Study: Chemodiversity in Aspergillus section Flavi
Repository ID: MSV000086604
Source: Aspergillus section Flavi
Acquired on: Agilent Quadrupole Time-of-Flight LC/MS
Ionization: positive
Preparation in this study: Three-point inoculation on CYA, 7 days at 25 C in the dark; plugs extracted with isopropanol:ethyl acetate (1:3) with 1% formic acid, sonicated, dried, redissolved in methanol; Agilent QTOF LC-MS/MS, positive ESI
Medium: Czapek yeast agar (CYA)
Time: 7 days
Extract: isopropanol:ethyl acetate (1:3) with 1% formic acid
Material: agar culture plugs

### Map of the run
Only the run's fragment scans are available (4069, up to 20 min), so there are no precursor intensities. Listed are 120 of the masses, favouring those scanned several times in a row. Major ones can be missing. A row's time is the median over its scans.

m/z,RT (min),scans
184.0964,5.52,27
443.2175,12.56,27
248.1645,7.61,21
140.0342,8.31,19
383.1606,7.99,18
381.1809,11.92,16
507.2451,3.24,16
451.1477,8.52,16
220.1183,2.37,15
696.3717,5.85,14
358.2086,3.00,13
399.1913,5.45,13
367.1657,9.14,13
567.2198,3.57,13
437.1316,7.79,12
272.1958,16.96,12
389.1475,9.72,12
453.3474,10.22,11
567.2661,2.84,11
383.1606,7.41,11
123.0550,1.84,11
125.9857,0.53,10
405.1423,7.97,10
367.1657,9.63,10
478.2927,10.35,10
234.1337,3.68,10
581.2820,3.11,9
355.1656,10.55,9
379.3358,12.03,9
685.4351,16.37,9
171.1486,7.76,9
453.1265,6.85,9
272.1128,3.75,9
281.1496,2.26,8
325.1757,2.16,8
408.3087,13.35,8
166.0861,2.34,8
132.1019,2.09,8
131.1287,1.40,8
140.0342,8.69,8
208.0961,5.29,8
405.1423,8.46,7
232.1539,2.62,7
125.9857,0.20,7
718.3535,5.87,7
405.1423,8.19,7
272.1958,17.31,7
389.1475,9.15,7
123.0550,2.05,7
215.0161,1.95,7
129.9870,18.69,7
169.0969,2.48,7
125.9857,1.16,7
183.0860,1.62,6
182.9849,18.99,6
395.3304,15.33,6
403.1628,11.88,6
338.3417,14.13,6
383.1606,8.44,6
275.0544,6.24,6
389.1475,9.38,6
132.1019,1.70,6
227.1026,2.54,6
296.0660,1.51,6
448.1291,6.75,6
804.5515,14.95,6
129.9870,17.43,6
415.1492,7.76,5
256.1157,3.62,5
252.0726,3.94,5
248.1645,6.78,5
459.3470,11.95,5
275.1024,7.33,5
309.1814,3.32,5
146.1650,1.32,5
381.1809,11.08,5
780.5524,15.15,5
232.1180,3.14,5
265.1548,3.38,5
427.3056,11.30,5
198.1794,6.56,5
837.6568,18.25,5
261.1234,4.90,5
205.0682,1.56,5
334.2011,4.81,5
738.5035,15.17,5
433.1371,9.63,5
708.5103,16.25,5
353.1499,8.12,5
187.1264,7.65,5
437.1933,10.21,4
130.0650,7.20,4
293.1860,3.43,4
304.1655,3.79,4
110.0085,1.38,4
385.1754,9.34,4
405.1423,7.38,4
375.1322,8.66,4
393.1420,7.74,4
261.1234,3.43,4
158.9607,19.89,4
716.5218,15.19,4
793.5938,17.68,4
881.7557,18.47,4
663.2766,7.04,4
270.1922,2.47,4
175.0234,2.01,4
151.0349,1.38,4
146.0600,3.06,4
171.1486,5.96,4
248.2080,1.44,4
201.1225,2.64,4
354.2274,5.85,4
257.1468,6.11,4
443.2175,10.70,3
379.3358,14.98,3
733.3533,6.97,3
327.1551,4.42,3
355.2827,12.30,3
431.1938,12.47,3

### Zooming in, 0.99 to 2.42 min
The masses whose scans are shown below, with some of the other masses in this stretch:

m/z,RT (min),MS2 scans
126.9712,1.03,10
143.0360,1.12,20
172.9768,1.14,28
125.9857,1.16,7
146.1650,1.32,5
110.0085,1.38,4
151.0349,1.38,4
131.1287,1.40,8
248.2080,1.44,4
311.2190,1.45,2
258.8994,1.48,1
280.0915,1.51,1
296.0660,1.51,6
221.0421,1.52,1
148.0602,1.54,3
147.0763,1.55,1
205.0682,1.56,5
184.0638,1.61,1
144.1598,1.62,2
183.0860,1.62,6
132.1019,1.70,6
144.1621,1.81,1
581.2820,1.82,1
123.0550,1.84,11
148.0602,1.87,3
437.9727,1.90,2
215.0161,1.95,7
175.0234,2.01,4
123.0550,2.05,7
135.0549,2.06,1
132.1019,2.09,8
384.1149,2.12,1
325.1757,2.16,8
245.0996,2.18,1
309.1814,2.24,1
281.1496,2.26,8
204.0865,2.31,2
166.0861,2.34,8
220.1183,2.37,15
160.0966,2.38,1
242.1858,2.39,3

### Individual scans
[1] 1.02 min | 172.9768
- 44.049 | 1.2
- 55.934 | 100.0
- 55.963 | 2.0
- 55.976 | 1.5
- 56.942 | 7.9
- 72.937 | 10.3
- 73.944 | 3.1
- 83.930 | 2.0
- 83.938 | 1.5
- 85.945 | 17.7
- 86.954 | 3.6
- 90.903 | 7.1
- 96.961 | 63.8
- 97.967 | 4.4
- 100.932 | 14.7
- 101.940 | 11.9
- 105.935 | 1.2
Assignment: Likely inorganic or metal-containing ion. Estimated probability 0.80.

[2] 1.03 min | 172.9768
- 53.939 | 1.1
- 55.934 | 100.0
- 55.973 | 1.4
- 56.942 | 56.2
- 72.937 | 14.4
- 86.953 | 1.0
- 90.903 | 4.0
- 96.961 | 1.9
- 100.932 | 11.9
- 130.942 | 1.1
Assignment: Likely inorganic or metal-containing ion. Estimated probability 0.80.

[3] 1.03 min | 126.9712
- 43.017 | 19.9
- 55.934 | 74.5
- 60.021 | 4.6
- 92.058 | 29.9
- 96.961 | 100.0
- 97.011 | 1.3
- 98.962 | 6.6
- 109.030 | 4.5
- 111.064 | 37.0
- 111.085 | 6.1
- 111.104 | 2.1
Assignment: Tentative composition C3H5Cl2O+. A better scan would help confirm this. Much of the strong signal is not assigned to this ion.

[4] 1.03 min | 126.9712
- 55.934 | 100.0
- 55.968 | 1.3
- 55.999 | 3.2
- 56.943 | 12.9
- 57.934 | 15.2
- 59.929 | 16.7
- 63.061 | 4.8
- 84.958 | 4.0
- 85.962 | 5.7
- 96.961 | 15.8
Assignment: Tentative composition C3H5Cl2O+. A better scan would help confirm this. Much of the strong signal is not assigned to this ion.

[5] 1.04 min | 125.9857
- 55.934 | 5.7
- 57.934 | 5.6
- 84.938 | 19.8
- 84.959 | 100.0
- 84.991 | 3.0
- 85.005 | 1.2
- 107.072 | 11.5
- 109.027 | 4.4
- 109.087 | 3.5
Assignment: Likely inorganic or metal-containing ion. Estimated probability 0.80.

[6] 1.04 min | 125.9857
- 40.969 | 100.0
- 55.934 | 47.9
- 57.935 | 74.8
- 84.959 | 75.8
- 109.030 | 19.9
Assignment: Likely inorganic or metal-containing ion. Estimated probability 0.65.

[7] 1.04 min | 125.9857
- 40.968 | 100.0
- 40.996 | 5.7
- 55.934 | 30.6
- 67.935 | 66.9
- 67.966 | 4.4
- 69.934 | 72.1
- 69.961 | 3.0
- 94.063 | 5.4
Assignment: Likely inorganic or metal-containing ion. Estimated probability 0.80.

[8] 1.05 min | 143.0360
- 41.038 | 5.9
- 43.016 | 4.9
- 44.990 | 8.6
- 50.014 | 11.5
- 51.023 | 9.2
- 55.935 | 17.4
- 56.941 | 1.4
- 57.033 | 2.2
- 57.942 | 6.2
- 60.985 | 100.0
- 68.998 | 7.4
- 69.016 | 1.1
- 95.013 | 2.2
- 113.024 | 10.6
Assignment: Low-mass fragments fit 51.023 C4H3+, 41.038 C3H5+. No formula scored well. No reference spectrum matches.

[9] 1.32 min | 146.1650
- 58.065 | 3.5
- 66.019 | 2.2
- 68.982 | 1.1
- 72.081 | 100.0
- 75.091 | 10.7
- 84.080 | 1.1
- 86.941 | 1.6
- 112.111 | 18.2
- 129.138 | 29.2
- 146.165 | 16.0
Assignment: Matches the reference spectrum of spermidine. Formula C7H19N3, ion [M+H]+, structure NCCCCNCCCN.
Fragment ions:
58.065: C3H8N+ (loss of C4H12N2)
72.081: C4H10N+ (loss of C3H10N2)
75.091: C3H11N2+ (loss of C4H9N)
129.138: C7H17N2+ (loss of NH3)
146.165: C7H20N3+ precursor

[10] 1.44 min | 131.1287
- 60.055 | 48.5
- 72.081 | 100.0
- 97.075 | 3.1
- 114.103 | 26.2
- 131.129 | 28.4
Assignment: [M+H]+ of C5H14N4: Agmatine, N=C(N)NCCCCN. Estimated probability 0.95.
Chance of each structure for C5H14N4 [M+H]+:
Agmatine, N=C(N)NCCCCN: 0.95
other: 0.05
Fragment ions:
72.081: C4H10N+ (loss of CH5N3)
114.103: C5H12N3+ (loss of NH3)
131.129: C5H15N4+ precursor

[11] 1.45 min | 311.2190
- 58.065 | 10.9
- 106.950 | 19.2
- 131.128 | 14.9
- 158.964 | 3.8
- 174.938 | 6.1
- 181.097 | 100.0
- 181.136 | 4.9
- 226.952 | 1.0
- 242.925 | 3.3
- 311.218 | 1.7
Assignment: Low-mass fragments fit 131.128 C5H15N4+, 58.065 C3H8N+. Formula candidates: C14H27N6O2+ 0.24. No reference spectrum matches.

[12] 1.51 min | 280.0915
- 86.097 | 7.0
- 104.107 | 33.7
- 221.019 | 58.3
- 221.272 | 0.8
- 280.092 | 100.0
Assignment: [M+Na]+ of C8H20NO6P: Glycero-3-phosphocholine, C[N+](C)(C)CCOP(=O)([O-])OCC(O)CO. Estimated probability 0.98.
Chance of each structure for C8H20NO6P [M+Na]+:
Glycero-3-phosphocholine, C[N+](C)(C)CCOP(=O)([O-])OCC(O)CO: 0.98
other: 0.02
Fragment ions:
86.097: C5H12N+ (loss of C3H8NaO6P)
104.107: C5H14NO+ choline
221.019: C5H11NaO6P+ (loss of C3H9N)
280.092: C8H20NNaO6P+ precursor

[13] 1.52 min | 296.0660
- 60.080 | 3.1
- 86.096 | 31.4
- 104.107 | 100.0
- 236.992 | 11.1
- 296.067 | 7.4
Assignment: Comes out with scan 12, and together they fit one molecule, C8H20NO6P, as [M+Na]+ there and [M+K]+ here. [M+K]+ of C8H20NO6P: Glycero-3-phosphocholine, C[N+](C)(C)CCOP(=O)([O-])OCC(O)CO. Estimated probability 0.95. Likely class: Glycerophospholipids.
Chance of each structure for C8H20NO6P [M+K]+:
Glycero-3-phosphocholine, C[N+](C)(C)CCOP(=O)([O-])OCC(O)CO: 0.95
other: 0.05
Fragment ions:
86.096: C5H12N+
104.107: C5H14NO+ choline
236.992: C5H11KO6P+ (loss of C3H9N)
296.067: C8H20KNO6P+ precursor

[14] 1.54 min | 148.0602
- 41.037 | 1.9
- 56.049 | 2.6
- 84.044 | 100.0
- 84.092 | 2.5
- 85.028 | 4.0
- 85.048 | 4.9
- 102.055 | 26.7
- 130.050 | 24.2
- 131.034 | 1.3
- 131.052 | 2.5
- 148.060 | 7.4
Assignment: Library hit: glutamic acid; C5H9NO4; [M+H]+; NC(CCC(=O)O)C(=O)O.
Fragment ions:
56.049: C3H6N+ (loss of C2H4O4)
84.044: C4H6NO+ (loss of CH2O2 + H2O)
85.028: C4H5O2+ (loss of CH5NO2)
102.055: C4H8NO2+ (loss of CH2O2)
130.050: C5H8NO3+ (loss of H2O)
148.060: C5H10NO4+ precursor

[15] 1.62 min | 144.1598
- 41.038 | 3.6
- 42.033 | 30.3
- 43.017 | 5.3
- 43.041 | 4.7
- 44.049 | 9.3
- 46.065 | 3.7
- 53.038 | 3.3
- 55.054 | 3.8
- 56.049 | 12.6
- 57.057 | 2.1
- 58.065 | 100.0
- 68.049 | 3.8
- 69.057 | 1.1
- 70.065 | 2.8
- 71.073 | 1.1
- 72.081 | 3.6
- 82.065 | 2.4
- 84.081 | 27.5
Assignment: No formula scored well. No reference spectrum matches.

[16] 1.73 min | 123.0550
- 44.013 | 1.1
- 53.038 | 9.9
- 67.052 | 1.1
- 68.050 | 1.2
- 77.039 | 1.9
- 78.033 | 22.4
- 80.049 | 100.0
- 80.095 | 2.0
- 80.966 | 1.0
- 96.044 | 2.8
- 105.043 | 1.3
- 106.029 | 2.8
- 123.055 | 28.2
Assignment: C6H6N2O, seen as [M+H]+. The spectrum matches Nicotinamide, N=C(O)c1cccnc1 (MSI level 2).
Fragment ions:
53.038: C4H5+ (loss of C2H2N2O)
78.033: C5H4N+ (loss of CH3NO)
80.049: C5H6N+ (loss of HNCO)
96.044: C5H6NO+ (loss of HCN)
106.029: C6H4NO+ (loss of NH3)
123.055: C6H7N2O+ precursor

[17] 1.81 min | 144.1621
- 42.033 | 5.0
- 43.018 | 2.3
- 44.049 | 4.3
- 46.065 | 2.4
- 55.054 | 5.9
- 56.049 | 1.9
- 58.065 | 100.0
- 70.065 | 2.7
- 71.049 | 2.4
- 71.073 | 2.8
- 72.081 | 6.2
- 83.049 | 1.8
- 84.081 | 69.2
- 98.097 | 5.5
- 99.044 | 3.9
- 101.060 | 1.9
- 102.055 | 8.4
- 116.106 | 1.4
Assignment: Low-mass fragments fit 72.081 C4H10N+. No formula scored well. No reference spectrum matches.

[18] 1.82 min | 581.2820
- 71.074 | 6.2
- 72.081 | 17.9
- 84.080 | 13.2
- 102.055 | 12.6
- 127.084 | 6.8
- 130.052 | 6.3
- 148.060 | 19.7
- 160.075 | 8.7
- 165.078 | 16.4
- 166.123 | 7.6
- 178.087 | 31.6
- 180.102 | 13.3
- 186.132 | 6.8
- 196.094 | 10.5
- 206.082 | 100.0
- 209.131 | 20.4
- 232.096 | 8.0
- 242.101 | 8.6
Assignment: Low-mass fragments fit 166.123 C10H16NO+, 102.055 C4H8NO2+, 84.080 C5H10N+, 72.081 C4H10N+. No formula scored well. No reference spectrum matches.

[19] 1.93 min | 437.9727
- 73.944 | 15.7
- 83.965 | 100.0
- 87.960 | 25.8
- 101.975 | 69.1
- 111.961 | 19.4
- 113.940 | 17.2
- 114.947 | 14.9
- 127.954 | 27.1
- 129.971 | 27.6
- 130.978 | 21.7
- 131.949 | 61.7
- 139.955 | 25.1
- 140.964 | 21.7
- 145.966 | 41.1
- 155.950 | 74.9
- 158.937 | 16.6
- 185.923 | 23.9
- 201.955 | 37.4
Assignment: Likely inorganic or metal-containing ion. Estimated probability 0.80.

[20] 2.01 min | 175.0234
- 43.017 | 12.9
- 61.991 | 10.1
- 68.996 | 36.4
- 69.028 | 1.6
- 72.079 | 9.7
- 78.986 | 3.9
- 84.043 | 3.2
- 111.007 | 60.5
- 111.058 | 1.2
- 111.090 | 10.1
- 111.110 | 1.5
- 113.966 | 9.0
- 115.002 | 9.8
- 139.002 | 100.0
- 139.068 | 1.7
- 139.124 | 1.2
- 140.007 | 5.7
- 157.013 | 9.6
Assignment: Ion C6H7O6+, likely [M+H]+ of C6H6O6; structure open. A better scan would help confirm this. Estimated probability 0.75.
Fragment ions:
68.996: C3HO2+ (loss of C3H6O4)
111.007: C5H3O3+ (loss of CH2O2 + H2O)
115.002: C4H3O4+ (loss of C2H4O2)
157.013: C6H5O5+ (loss of H2O)

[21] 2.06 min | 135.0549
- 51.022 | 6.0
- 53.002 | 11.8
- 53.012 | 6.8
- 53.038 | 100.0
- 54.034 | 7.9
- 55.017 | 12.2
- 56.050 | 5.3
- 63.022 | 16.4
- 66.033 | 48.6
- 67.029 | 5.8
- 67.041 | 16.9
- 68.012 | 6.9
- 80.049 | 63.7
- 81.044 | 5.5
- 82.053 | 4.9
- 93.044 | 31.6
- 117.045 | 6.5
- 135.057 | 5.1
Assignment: Ion formula C7H7N2O+; adduct and structure open. Estimated probability 0.98.
Fragment ions:
53.002: C3HO+ (loss of C4H6N2)
53.012: C2HN2+ (loss of C5H6O)
53.038: C4H5+ (loss of C3H2N2O)
54.034: C3H4N+ (loss of C4H3NO)
55.017: C3H3O+ (loss of C4H4N2)
63.022: C5H3+ (loss of C2H4N2O)
66.033: C4H4N+ (loss of C3H3NO)
67.029: C3H3N2+ (loss of C4H4O)
68.012: C3H2NO+ (loss of C4H5N)
80.049: C5H6N+ (loss of C2HNO)
81.044: C4H5N2+ (loss of C3H2O)
93.044: C5H5N2+ (loss of C2H2O)
117.045: C7H5N2+ (loss of H2O)

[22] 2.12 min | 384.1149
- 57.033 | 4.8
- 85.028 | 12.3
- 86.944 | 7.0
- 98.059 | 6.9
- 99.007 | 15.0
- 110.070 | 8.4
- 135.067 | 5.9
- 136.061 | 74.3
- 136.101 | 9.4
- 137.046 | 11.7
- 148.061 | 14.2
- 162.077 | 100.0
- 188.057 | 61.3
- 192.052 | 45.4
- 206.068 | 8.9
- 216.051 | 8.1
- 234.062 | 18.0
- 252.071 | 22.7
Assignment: Tentative: S-N6-succinyladenosine (C14H17N5O8, [M+H]+), O=C(O)CC(Nc1ncnc2c1ncn2C1OC(CO)C(O)C1O)C(=O)O, or a close isomer.
Fragment ions:
85.028: C4H5O2+
99.007: C4H3O3+
135.067: C6H7N4+
136.061: C5H6N5+
137.046: C5H5N4O+
162.077: C7H8N5+
188.057: C8H6N5O+ (loss of C6H12O7)
192.052: C9H8N2O3+•
216.051: C9H6N5O2+ (loss of C5H12O6)

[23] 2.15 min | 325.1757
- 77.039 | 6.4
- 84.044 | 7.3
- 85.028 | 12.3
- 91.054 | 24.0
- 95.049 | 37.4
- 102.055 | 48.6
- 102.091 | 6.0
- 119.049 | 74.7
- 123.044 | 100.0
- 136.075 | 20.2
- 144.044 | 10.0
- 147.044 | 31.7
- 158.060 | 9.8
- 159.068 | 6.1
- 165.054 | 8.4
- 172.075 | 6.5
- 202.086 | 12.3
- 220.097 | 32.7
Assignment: Ion formula C16H25N2O5+; adduct and structure open. Estimated probability 0.91.
Chance of each structure for C16H25N2O5 [M]+:
C[N+](C)(C)CC(O)CC(=O)NC(Cc1ccc(O)cc1)C(=O)O (in silico): 0.22
other: 0.78
Fragment ions:
77.039: C6H5+
84.044: C4H6NO+
85.028: C4H5O2+
91.054: C7H7+
95.049: C6H7O+
102.055: C4H8NO2+
102.091: C5H12NO+
119.049: C8H7O+
123.044: C7H7O2+
136.075: C8H10NO+ (loss of C8H15NO4)
144.044: C9H6NO+
147.044: C9H7O2+ (loss of C7H18N2O3)
158.060: C10H8NO+
165.054: C9H9O3+ (loss of C7H16N2O2)
172.075: C11H10NO+
220.097: C12H14NO3+ (loss of C4H11NO2)

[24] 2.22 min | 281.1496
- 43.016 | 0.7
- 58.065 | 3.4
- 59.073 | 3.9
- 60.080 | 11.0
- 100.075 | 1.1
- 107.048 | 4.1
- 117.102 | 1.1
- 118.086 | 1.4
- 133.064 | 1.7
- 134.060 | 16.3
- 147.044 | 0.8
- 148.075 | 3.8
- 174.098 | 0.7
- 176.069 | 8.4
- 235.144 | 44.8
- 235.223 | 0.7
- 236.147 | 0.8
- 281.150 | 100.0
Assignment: Tentative composition C14H21N2O4+. Estimated probability 0.90. Likely class: Carboxylic acids and derivatives.
Chance of each structure for C14H20N2O4 [M+H]+:
CCC(C)C(N=Cc1c(CO)cnc(C)c1O)C(=O)O: 0.17
Val-Tyr, CC(C)C(N)C(=O)NC(Cc1ccc(O)cc1)C(=O)O: 0.03
other: 0.80
Fragment ions:
58.065: C3H8N+
60.080: C3H10N+
107.048: C7H7O+ (loss of C7H14N2O3)
134.060: C8H8NO+ (loss of C6H13NO3)
148.075: C9H10NO+ (loss of C5H11NO3)
176.069: C10H10NO2+ (loss of C4H11NO2)
235.144: C13H19N2O2+ (loss of CH2O2)
281.150: C14H21N2O4+ precursor

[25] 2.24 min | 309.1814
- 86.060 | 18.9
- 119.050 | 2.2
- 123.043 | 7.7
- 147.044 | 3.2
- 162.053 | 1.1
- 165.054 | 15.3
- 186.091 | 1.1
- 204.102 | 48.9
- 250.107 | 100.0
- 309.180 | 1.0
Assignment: Ion C16H25N2O4+, likely [M]+ of C16H25N2O4; structure open. Estimated probability 0.95.
Chance of each structure for C16H25N2O4 [M]+:
C[N+](C)(C)CCCC(=O)NC(Cc1ccc(O)cc1)C(=O)O (in silico): 0.23
other: 0.77
Fragment ions:
86.060: C4H8NO+
123.043: C7H7O2+ (loss of C9H18N2O2)
165.054: C9H9O3+ (loss of C7H16N2O)
204.102: C12H14NO2+ (loss of C4H11NO2)
250.107: C13H16NO4+ (loss of C3H9N)
309.180: C16H25N2O4+ precursor

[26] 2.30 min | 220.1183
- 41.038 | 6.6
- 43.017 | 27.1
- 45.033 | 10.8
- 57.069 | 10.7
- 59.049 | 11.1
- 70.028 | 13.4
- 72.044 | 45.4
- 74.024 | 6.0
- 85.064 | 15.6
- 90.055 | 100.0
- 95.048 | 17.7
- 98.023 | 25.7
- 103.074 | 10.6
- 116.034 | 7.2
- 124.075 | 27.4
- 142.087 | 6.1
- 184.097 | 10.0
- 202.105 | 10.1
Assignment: C9H17NO5, seen as [M+H]+. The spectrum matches pantothenic acid, CC(C)(CO)C(O)C(=O)NCCC(=O)O (MSI level 2).
Fragment ions:
41.038: C3H5+ (loss of C6H13NO5)
43.017: C2H3O+ (loss of C7H15NO4)
45.033: C2H5O+ (loss of C7H13NO4)
57.069: C4H9+ (loss of C5H9NO5)
59.049: C3H7O+ (loss of C6H11NO4)
70.028: C3H4NO+ (loss of C6H14O4)
72.044: C3H6NO+ (loss of C6H12O4)
74.024: C2H4NO2+ (loss of C7H14O3)
85.064: C5H9O+ (loss of C4H9NO4)
90.055: C3H8NO2+ (loss of C6H10O3)
95.048: C6H7O+
98.023: C4H4NO2+
103.074: C5H11O2+ (loss of C4H7NO3)
116.034: C4H6NO3+ (loss of C5H12O2)
124.075: C7H10NO+
184.097: C9H14NO3+ (loss of 2 H2O)

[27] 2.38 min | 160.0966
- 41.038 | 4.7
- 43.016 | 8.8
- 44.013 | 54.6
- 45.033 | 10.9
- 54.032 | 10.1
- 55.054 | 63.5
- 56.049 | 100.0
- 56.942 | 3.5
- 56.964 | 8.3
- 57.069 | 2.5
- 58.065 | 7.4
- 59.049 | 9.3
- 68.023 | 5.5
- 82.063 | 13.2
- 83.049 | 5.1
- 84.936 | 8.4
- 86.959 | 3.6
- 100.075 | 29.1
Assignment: Ion formula C7H14NO3+; adduct and structure open. Estimated probability 1.00.
Fragment ions:
41.038: C3H5+ (loss of C4H9NO3)
44.013: CH2NO+ (loss of C6H12O2)
45.033: C2H5O+ (loss of C5H9NO2)
55.054: C4H7+ (loss of C3H7NO3)
56.049: C3H6N+ (loss of C4H8O3)
58.065: C3H8N+ (loss of C4H6O3)
59.049: C3H7O+ (loss of C4H7NO2)
83.049: C5H7O+ (loss of C2H7NO2)
100.075: C5H10NO+ (loss of C2H4O2)

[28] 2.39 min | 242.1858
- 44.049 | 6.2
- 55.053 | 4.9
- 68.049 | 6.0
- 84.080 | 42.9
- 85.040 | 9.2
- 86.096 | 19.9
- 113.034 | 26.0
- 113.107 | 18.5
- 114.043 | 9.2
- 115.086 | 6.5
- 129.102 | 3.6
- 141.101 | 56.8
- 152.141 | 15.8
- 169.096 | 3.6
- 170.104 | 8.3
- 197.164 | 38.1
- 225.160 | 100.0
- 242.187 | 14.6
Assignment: Ion C12H24N3O2+, likely [M+H]+ of C12H23N3O2; structure open. Estimated probability 0.72.
Chance of each structure for C12H23N3O2 [M+H]+:
3-(4-aminobutyl)-6-(2-methylpropyl)piperazine-2,5-dione, CC(C)CC1NC(=O)C(CCCCN)NC1=O: 0.40
3-(4-aminobutyl)-6-[(2S)-butan-2-yl]piperazine-2,5-dione, CCC(C)C1NC(=O)C(CCCCN)NC1=O (in silico): 0.10
other: 0.50
Fragment ions:
44.049: C2H6N+ (loss of C10H18N2O2)
68.049: C4H6N+ (loss of C8H18N2O2)
84.080: C5H10N+ (loss of C7H14N2O2)
85.040: C3H5N2O+ (loss of C9H19NO)
86.096: C5H12N+ (loss of C7H12N2O2)
113.034: C4H5N2O2+ (loss of C8H19N)
113.107: C6H13N2+ (loss of C6H11NO2)
115.086: C5H11N2O+ (loss of C7H13NO)
141.101: C7H13N2O+ (loss of C5H11NO)
197.164: C11H21N2O+ (loss of CH3NO)
225.160: C12H21N2O2+ (loss of NH3)
242.187: C12H24N3O2+ precursor

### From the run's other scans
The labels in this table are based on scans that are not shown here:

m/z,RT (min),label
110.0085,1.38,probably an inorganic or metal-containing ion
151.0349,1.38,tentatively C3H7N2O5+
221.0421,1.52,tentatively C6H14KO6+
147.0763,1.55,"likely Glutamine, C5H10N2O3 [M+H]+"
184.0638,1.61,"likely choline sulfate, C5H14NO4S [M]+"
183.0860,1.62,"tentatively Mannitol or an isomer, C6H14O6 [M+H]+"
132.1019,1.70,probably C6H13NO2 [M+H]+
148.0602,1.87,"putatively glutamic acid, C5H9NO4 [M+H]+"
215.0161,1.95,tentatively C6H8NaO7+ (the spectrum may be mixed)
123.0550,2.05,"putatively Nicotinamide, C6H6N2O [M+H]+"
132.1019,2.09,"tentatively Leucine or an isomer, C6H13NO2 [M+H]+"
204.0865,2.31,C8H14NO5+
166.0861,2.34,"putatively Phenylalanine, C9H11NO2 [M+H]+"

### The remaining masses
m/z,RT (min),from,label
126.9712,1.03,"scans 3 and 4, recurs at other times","tentatively C3H5Cl2O+ (the spectrum may be mixed) (perhaps background, or a peak's tail)"
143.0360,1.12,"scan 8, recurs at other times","unknown (perhaps background, or a peak's tail)"
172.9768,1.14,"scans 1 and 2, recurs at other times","probably an inorganic or metal-containing ion (perhaps background, or a peak's tail)"
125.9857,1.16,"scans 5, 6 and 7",probably an inorganic or metal-containing ion
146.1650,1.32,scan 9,"putatively spermidine, C7H19N3 [M+H]+"
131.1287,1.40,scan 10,"Agmatine, C5H14N4 [M+H]+"
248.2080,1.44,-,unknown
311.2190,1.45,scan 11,unknown
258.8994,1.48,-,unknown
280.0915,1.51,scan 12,"Glycero-3-phosphocholine, C8H20NO6P [M+Na]+"
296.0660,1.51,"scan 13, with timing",probably [M+K]+ of the molecule that gives 280.0915 (Glycero-3-phosphocholine)
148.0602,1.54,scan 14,"putatively glutamic acid, C5H9NO4 [M+H]+"
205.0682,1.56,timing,probably [M+Na]+ of the molecule that gives 183.0860 (tentatively Mannitol or an isomer)
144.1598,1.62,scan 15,unknown
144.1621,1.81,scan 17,unknown
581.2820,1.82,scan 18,unknown
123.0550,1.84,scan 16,"putatively Nicotinamide, C6H6N2O [M+H]+"
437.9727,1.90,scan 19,probably an inorganic or metal-containing ion
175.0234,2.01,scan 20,probably C6H6O6 [M+H]+
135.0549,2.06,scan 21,C7H7N2O+
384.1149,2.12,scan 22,"tentatively S-N6-succinyladenosine or an isomer, C14H17N5O8 [M+H]+"
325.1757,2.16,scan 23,C16H25N2O5+
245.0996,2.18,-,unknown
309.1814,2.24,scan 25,probably C16H25N2O4 [M]+
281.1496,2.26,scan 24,tentatively C14H21N2O4+
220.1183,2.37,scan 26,"putatively pantothenic acid, C9H17NO5 [M+H]+"
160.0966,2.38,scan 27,C7H14NO3+
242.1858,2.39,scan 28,probably C12H23N3O2 [M+H]+

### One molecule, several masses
- At 1.51 min, 2 masses probably come from one molecule, Glycero-3-phosphocholine (C8H20NO6P): 280.0915 [M+Na]+ and 296.0660 [M+K]+.
- At 1.62 min, 2 masses probably come from one molecule, tentatively Mannitol or an isomer (C6H14O6): 183.0860 [M+H]+ and 205.0682 [M+Na]+.